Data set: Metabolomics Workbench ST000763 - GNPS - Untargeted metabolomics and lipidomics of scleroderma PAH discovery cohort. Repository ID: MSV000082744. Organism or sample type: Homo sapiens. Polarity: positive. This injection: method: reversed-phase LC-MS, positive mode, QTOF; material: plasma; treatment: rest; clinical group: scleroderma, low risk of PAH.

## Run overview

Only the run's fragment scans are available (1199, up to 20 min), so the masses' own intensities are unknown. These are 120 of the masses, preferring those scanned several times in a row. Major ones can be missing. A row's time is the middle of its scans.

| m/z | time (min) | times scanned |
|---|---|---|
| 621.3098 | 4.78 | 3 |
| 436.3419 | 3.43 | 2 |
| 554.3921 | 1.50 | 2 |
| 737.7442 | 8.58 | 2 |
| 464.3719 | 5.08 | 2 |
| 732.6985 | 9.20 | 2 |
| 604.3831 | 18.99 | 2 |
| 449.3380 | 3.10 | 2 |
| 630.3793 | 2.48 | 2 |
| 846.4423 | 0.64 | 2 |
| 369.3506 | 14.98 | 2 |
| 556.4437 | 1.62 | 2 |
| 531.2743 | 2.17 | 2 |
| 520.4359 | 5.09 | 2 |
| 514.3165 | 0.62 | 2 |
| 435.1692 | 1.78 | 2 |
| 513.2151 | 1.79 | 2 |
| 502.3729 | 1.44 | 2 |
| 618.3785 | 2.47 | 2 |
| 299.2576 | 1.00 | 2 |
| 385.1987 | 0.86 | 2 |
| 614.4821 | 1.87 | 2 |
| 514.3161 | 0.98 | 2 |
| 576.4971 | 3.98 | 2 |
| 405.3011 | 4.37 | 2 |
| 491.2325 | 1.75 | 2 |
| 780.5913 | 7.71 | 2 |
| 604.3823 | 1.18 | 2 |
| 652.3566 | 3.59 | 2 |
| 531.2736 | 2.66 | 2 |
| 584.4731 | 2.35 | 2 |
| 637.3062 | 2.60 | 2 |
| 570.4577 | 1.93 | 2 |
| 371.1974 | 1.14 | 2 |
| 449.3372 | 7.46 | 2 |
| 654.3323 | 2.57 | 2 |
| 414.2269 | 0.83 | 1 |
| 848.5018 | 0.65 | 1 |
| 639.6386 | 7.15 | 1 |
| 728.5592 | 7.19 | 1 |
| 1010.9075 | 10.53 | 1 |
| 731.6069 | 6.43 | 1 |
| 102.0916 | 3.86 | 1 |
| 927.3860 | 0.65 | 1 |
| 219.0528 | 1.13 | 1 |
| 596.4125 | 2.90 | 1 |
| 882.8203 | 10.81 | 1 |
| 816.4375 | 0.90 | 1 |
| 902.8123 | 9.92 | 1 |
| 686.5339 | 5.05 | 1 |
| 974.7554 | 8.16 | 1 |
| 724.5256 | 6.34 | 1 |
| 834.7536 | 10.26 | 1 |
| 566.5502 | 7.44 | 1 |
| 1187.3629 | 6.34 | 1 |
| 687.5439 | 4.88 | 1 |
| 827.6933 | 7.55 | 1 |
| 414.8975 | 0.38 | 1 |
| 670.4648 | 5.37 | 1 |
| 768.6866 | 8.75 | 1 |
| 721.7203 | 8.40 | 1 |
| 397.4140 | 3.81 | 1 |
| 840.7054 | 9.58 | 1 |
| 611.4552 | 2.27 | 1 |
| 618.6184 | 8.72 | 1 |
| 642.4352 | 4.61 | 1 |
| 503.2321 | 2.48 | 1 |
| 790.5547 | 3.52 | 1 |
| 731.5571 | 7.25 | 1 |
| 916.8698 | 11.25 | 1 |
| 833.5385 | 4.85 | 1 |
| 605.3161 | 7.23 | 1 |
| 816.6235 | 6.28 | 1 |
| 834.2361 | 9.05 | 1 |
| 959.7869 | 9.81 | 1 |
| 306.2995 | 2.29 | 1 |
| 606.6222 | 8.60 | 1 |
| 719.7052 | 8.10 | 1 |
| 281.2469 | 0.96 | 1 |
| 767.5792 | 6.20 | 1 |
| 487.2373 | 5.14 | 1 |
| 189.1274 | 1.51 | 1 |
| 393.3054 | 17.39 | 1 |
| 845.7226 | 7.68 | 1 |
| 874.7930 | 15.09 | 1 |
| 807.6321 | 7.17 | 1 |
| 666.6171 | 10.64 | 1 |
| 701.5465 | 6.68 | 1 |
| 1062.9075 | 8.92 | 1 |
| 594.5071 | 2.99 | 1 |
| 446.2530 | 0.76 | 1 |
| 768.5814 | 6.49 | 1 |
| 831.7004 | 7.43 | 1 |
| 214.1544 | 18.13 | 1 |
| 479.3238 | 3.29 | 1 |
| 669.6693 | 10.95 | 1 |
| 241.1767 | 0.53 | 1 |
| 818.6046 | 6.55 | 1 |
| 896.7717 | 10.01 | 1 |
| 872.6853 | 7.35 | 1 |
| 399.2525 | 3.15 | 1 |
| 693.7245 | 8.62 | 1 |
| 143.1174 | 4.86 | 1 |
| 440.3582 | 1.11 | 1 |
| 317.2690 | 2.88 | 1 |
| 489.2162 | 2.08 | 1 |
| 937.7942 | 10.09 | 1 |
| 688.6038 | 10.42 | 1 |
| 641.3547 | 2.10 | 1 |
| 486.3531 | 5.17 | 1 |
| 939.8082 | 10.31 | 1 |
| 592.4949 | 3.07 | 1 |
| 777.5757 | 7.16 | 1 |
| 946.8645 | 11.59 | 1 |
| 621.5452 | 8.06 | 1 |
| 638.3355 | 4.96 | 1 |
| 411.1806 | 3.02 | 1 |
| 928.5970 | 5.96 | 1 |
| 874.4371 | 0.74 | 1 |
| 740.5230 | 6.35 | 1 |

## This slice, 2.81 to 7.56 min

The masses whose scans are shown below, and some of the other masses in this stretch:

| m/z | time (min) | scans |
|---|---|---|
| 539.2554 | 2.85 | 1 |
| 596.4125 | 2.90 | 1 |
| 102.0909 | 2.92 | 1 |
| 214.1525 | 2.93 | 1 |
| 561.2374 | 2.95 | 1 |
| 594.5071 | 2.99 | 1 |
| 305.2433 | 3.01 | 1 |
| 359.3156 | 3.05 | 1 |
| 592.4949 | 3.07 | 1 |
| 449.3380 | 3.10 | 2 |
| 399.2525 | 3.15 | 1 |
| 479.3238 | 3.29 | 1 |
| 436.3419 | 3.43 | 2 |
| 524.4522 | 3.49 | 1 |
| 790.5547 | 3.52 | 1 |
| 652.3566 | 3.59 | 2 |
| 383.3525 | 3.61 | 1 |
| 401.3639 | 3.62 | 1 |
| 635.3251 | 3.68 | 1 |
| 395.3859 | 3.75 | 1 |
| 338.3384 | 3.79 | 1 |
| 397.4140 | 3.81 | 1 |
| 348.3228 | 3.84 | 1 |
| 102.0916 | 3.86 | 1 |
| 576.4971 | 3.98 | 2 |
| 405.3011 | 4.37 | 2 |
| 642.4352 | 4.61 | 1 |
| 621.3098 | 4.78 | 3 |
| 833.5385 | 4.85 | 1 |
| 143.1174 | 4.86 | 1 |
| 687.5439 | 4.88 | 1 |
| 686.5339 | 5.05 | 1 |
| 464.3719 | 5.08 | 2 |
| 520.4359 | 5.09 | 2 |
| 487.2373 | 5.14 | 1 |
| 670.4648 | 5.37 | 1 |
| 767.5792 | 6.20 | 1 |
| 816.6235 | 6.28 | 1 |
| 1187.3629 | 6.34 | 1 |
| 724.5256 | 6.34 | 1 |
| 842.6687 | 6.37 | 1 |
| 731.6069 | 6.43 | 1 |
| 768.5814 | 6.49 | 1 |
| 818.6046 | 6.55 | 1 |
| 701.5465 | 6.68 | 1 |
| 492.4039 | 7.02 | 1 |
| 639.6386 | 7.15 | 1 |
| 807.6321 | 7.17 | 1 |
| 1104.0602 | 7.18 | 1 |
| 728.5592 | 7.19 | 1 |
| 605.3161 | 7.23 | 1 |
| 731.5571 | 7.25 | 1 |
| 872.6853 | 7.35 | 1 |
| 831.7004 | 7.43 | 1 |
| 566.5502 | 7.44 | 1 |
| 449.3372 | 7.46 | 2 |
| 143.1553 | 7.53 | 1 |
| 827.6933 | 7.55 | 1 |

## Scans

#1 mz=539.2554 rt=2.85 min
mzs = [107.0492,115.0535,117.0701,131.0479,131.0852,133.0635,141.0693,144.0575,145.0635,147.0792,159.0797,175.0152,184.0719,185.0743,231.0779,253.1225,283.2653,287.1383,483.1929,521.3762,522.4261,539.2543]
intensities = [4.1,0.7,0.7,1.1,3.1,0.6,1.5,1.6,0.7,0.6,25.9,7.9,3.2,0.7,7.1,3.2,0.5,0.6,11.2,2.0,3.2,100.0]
Mass differences fit C4H8 to 483.1929. Small ions: 141.0693 C11H9+, 131.0852 C10H11+.

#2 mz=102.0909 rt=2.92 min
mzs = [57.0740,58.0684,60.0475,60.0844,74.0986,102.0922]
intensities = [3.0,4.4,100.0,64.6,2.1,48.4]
Best ion formula, uncertain: C5H12NO+.

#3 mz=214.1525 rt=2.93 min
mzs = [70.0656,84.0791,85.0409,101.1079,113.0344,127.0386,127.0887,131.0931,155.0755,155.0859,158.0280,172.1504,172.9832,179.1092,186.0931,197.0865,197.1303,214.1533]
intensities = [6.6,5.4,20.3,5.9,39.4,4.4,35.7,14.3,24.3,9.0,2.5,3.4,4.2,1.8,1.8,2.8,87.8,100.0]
Small ions: 101.1079 C5H13N2+.

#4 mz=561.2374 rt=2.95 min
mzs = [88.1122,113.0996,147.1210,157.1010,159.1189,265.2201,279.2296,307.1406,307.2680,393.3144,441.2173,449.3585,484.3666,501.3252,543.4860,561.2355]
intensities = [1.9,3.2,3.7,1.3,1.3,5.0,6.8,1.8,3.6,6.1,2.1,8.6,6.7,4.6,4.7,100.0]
Small ions: 157.1010 C12H13+, 88.1122 C5H14N+.

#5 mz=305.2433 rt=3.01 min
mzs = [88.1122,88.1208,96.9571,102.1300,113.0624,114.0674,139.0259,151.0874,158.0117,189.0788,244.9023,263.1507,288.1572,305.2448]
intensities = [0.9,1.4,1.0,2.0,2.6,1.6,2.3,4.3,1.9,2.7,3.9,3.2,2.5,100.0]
Best ion formula, uncertain: C18H34NaO2+. Another ion of the same compound would help confirm this.

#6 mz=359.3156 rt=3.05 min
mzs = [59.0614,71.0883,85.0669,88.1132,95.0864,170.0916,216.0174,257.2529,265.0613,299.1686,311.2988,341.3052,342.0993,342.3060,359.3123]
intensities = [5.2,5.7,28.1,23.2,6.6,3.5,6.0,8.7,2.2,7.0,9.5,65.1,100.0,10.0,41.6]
The ion is C21H43O4+.

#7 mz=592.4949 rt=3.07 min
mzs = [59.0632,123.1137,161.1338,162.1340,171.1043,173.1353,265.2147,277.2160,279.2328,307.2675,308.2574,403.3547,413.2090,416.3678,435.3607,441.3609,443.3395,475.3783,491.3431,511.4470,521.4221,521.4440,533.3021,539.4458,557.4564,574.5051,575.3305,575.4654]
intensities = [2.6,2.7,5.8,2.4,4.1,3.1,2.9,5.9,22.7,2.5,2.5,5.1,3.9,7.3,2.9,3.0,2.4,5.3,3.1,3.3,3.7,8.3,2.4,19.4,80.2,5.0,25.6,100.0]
C36H66NO5+; most likely C36H62O5 as [M+NH4]+. No structure assigned.
Peaks: 575.4654 C36H63O5+ loss of NH3 | 557.4564 C36H61O4+ loss of H2O + NH3 | 539.4458 C36H59O3+ loss of 2 H2O + NH3 | 475.3783 C30H51O4+ | 279.2328 C18H31O2+ | 277.2160 C18H29O2+

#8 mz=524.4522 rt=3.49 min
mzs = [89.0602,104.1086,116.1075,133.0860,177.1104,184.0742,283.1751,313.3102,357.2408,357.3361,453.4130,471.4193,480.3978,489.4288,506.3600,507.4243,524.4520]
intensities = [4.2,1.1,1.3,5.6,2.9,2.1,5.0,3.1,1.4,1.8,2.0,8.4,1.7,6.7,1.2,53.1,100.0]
[M+NH4]+ of C28H58O7; a weak lead is CCCCCCCCCCCCCCCCOCCOCCOCCOCCOCCOCCO or something close to it.
Peaks: 524.4520 C28H62NO7+ (precursor) | 507.4243 C28H59O7+ loss of NH3 | 283.1751 C12H27O7+

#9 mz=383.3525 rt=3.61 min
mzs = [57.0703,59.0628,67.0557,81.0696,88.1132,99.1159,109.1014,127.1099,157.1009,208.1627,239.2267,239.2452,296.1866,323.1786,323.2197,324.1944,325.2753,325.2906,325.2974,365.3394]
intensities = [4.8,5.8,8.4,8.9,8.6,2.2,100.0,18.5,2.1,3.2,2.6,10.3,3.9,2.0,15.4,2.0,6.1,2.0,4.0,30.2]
Ranked ion formulas (unconfirmed): C24H47O3+ 0.92. Top candidate: [M+H]+ of C24H46O3. If C24H47O3+: fragments: 365.3394 C24H45O2+, 325.2753 C20H37O3+, 109.1014 C8H13+, 81.0696 C6H9+, 57.0703 C4H9+.

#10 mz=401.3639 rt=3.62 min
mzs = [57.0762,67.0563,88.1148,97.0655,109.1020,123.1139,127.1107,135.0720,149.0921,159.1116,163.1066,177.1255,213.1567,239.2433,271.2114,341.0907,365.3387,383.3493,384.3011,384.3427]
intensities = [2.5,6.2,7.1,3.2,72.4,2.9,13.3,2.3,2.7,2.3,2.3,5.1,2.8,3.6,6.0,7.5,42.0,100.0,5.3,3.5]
Best ion formula, uncertain: C24H49O4+. Another ion of the same compound would help confirm this.

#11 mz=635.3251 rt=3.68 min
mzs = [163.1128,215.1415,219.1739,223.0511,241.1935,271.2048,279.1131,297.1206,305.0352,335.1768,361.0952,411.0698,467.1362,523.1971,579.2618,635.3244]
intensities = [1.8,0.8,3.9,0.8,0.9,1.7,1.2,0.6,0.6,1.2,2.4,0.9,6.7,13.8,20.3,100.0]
Mass differences fit C4H8 to 579.2618. Small ions: 163.1128 C11H15O+.

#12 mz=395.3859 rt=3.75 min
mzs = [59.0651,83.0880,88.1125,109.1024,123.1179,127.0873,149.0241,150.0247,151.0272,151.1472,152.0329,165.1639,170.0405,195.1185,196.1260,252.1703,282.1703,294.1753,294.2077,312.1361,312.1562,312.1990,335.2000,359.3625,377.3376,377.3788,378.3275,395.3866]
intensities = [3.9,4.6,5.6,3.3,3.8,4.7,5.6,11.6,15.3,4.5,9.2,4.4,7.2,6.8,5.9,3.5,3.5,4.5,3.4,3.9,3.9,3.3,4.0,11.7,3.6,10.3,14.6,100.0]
Best ion formula, uncertain: C26H51O2+. This scan alone may not settle the call.

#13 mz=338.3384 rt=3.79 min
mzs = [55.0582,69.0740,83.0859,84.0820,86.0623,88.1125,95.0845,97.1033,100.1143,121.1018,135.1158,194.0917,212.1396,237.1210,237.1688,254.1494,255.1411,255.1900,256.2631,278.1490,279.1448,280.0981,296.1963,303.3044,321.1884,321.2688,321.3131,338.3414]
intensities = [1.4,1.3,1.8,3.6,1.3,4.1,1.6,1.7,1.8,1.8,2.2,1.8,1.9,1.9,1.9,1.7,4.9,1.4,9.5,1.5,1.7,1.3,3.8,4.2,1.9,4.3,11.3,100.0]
Mass differences fit NH3 to 321.3131. Small ions: 121.1018 C9H13+, 88.1125 C5H14N+, 83.0859 C6H11+.

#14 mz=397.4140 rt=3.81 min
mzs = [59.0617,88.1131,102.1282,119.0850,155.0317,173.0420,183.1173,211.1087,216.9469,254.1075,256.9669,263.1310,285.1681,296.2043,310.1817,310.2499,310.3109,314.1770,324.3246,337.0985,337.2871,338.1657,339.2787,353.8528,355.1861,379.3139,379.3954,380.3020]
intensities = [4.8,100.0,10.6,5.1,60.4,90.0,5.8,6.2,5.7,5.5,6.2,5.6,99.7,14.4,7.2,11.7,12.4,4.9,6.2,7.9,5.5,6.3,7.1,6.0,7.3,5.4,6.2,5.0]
Best ion formula, uncertain: C25H53N2O+. This scan alone may not settle the call.

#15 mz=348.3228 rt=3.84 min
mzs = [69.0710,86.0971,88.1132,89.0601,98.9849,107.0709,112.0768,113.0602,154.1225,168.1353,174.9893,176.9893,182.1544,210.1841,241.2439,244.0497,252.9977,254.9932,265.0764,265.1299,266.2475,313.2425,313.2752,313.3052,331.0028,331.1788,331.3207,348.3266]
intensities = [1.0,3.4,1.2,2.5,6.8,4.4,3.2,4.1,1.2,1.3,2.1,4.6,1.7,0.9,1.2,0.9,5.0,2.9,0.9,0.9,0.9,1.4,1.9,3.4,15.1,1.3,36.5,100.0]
Small ions: 113.0602 C6H9O2+, 107.0709 C4H11O3+, 89.0601 C4H9O2+, 86.0971 C5H12N+.

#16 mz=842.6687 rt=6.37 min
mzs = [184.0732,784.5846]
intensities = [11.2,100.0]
C48H93NO8P+; most likely C48H92NO8P as [M+H]+. No structure assigned. Likely class: Glycerophospholipids.
Peaks: 784.5846 C44H83NO8P+ loss of C4H10 | 184.0732 C5H15NO4P+

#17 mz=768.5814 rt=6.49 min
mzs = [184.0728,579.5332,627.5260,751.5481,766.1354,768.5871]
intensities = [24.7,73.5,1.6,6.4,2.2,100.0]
Best ion formula, uncertain: C44H81NO7P+. The selected precursor is its M+2 isotope peak.

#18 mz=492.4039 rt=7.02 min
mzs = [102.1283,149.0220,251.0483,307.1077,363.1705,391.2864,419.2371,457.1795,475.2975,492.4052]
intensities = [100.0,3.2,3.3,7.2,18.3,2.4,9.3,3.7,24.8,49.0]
Small ions: 102.1283 C6H16N+. Ranked ion formulas (unconfirmed): C30H54NO4+ 0.21.

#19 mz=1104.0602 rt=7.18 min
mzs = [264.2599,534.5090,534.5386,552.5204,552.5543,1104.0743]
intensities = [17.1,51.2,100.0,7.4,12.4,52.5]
Best ion formula, uncertain: C70H139N2O6+. This scan alone may not settle the call.

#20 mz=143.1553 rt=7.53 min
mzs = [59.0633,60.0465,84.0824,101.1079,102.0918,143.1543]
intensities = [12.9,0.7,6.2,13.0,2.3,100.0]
Mass differences fit C3H6 to 101.1079, C3H9N to 84.0824. Small ions: 101.1079 C5H13N2+.

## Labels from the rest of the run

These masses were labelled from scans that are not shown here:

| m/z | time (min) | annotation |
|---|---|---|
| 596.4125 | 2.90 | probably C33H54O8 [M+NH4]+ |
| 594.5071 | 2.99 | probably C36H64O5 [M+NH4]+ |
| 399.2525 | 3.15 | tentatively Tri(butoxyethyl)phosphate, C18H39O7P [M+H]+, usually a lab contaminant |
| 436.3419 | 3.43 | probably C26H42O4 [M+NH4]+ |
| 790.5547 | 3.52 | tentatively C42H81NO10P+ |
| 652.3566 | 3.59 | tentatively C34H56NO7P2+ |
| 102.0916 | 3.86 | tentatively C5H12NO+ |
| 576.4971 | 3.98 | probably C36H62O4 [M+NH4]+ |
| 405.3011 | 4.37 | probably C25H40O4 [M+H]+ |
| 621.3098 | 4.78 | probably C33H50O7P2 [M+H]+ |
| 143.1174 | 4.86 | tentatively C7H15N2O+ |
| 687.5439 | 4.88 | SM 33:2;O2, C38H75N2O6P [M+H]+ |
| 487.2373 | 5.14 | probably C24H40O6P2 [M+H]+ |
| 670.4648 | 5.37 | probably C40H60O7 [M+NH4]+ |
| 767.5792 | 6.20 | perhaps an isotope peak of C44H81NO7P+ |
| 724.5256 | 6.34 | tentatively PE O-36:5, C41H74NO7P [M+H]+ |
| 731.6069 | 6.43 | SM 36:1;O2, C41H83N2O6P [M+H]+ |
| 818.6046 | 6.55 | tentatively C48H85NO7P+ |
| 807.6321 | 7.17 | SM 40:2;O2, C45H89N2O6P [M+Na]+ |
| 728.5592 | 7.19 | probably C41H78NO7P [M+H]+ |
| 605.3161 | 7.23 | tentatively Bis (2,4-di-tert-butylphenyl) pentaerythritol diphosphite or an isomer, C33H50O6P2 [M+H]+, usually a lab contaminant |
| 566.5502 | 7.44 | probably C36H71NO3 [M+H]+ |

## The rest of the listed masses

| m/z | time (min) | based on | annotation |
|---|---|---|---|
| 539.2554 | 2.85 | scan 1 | unlabelled |
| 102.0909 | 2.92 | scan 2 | tentatively C5H12NO+ |
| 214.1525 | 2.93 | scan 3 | unlabelled |
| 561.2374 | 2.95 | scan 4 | unlabelled |
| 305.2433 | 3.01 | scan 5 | tentatively C18H34NaO2+ |
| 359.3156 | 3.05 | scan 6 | probably C21H43O4+ |
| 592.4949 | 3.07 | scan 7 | probably C36H62O5 [M+NH4]+ |
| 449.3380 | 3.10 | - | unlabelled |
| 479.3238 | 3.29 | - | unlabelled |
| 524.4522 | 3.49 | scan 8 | tentatively CCCCCCCCCCCCCCCCOCCOCCOCCOCCOCCOCCO or an isomer, C28H58O7 [M+NH4]+, usually a lab contaminant |
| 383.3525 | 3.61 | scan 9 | unlabelled |
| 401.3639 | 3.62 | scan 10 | tentatively C24H49O4+ |
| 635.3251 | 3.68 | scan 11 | unlabelled |
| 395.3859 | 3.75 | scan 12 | tentatively C26H51O2+ |
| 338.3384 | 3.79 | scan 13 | unlabelled |
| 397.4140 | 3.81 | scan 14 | tentatively C25H53N2O+ |
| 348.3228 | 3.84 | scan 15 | unlabelled |
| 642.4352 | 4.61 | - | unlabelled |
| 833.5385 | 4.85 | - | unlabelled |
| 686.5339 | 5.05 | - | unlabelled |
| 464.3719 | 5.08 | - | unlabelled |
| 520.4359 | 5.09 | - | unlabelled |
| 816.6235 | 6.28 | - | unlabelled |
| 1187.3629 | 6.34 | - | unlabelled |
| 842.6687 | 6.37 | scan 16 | probably C48H92NO8P [M+H]+ |
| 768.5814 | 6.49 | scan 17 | perhaps an isotope peak of C44H81NO7P+ |
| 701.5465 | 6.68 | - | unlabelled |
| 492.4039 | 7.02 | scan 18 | unlabelled |
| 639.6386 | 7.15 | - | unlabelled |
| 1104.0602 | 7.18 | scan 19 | tentatively C70H139N2O6+ |
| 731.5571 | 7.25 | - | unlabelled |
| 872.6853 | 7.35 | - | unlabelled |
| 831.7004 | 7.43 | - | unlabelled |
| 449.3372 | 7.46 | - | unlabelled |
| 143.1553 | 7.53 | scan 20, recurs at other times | unlabelled (perhaps background, or a peak's tail) |
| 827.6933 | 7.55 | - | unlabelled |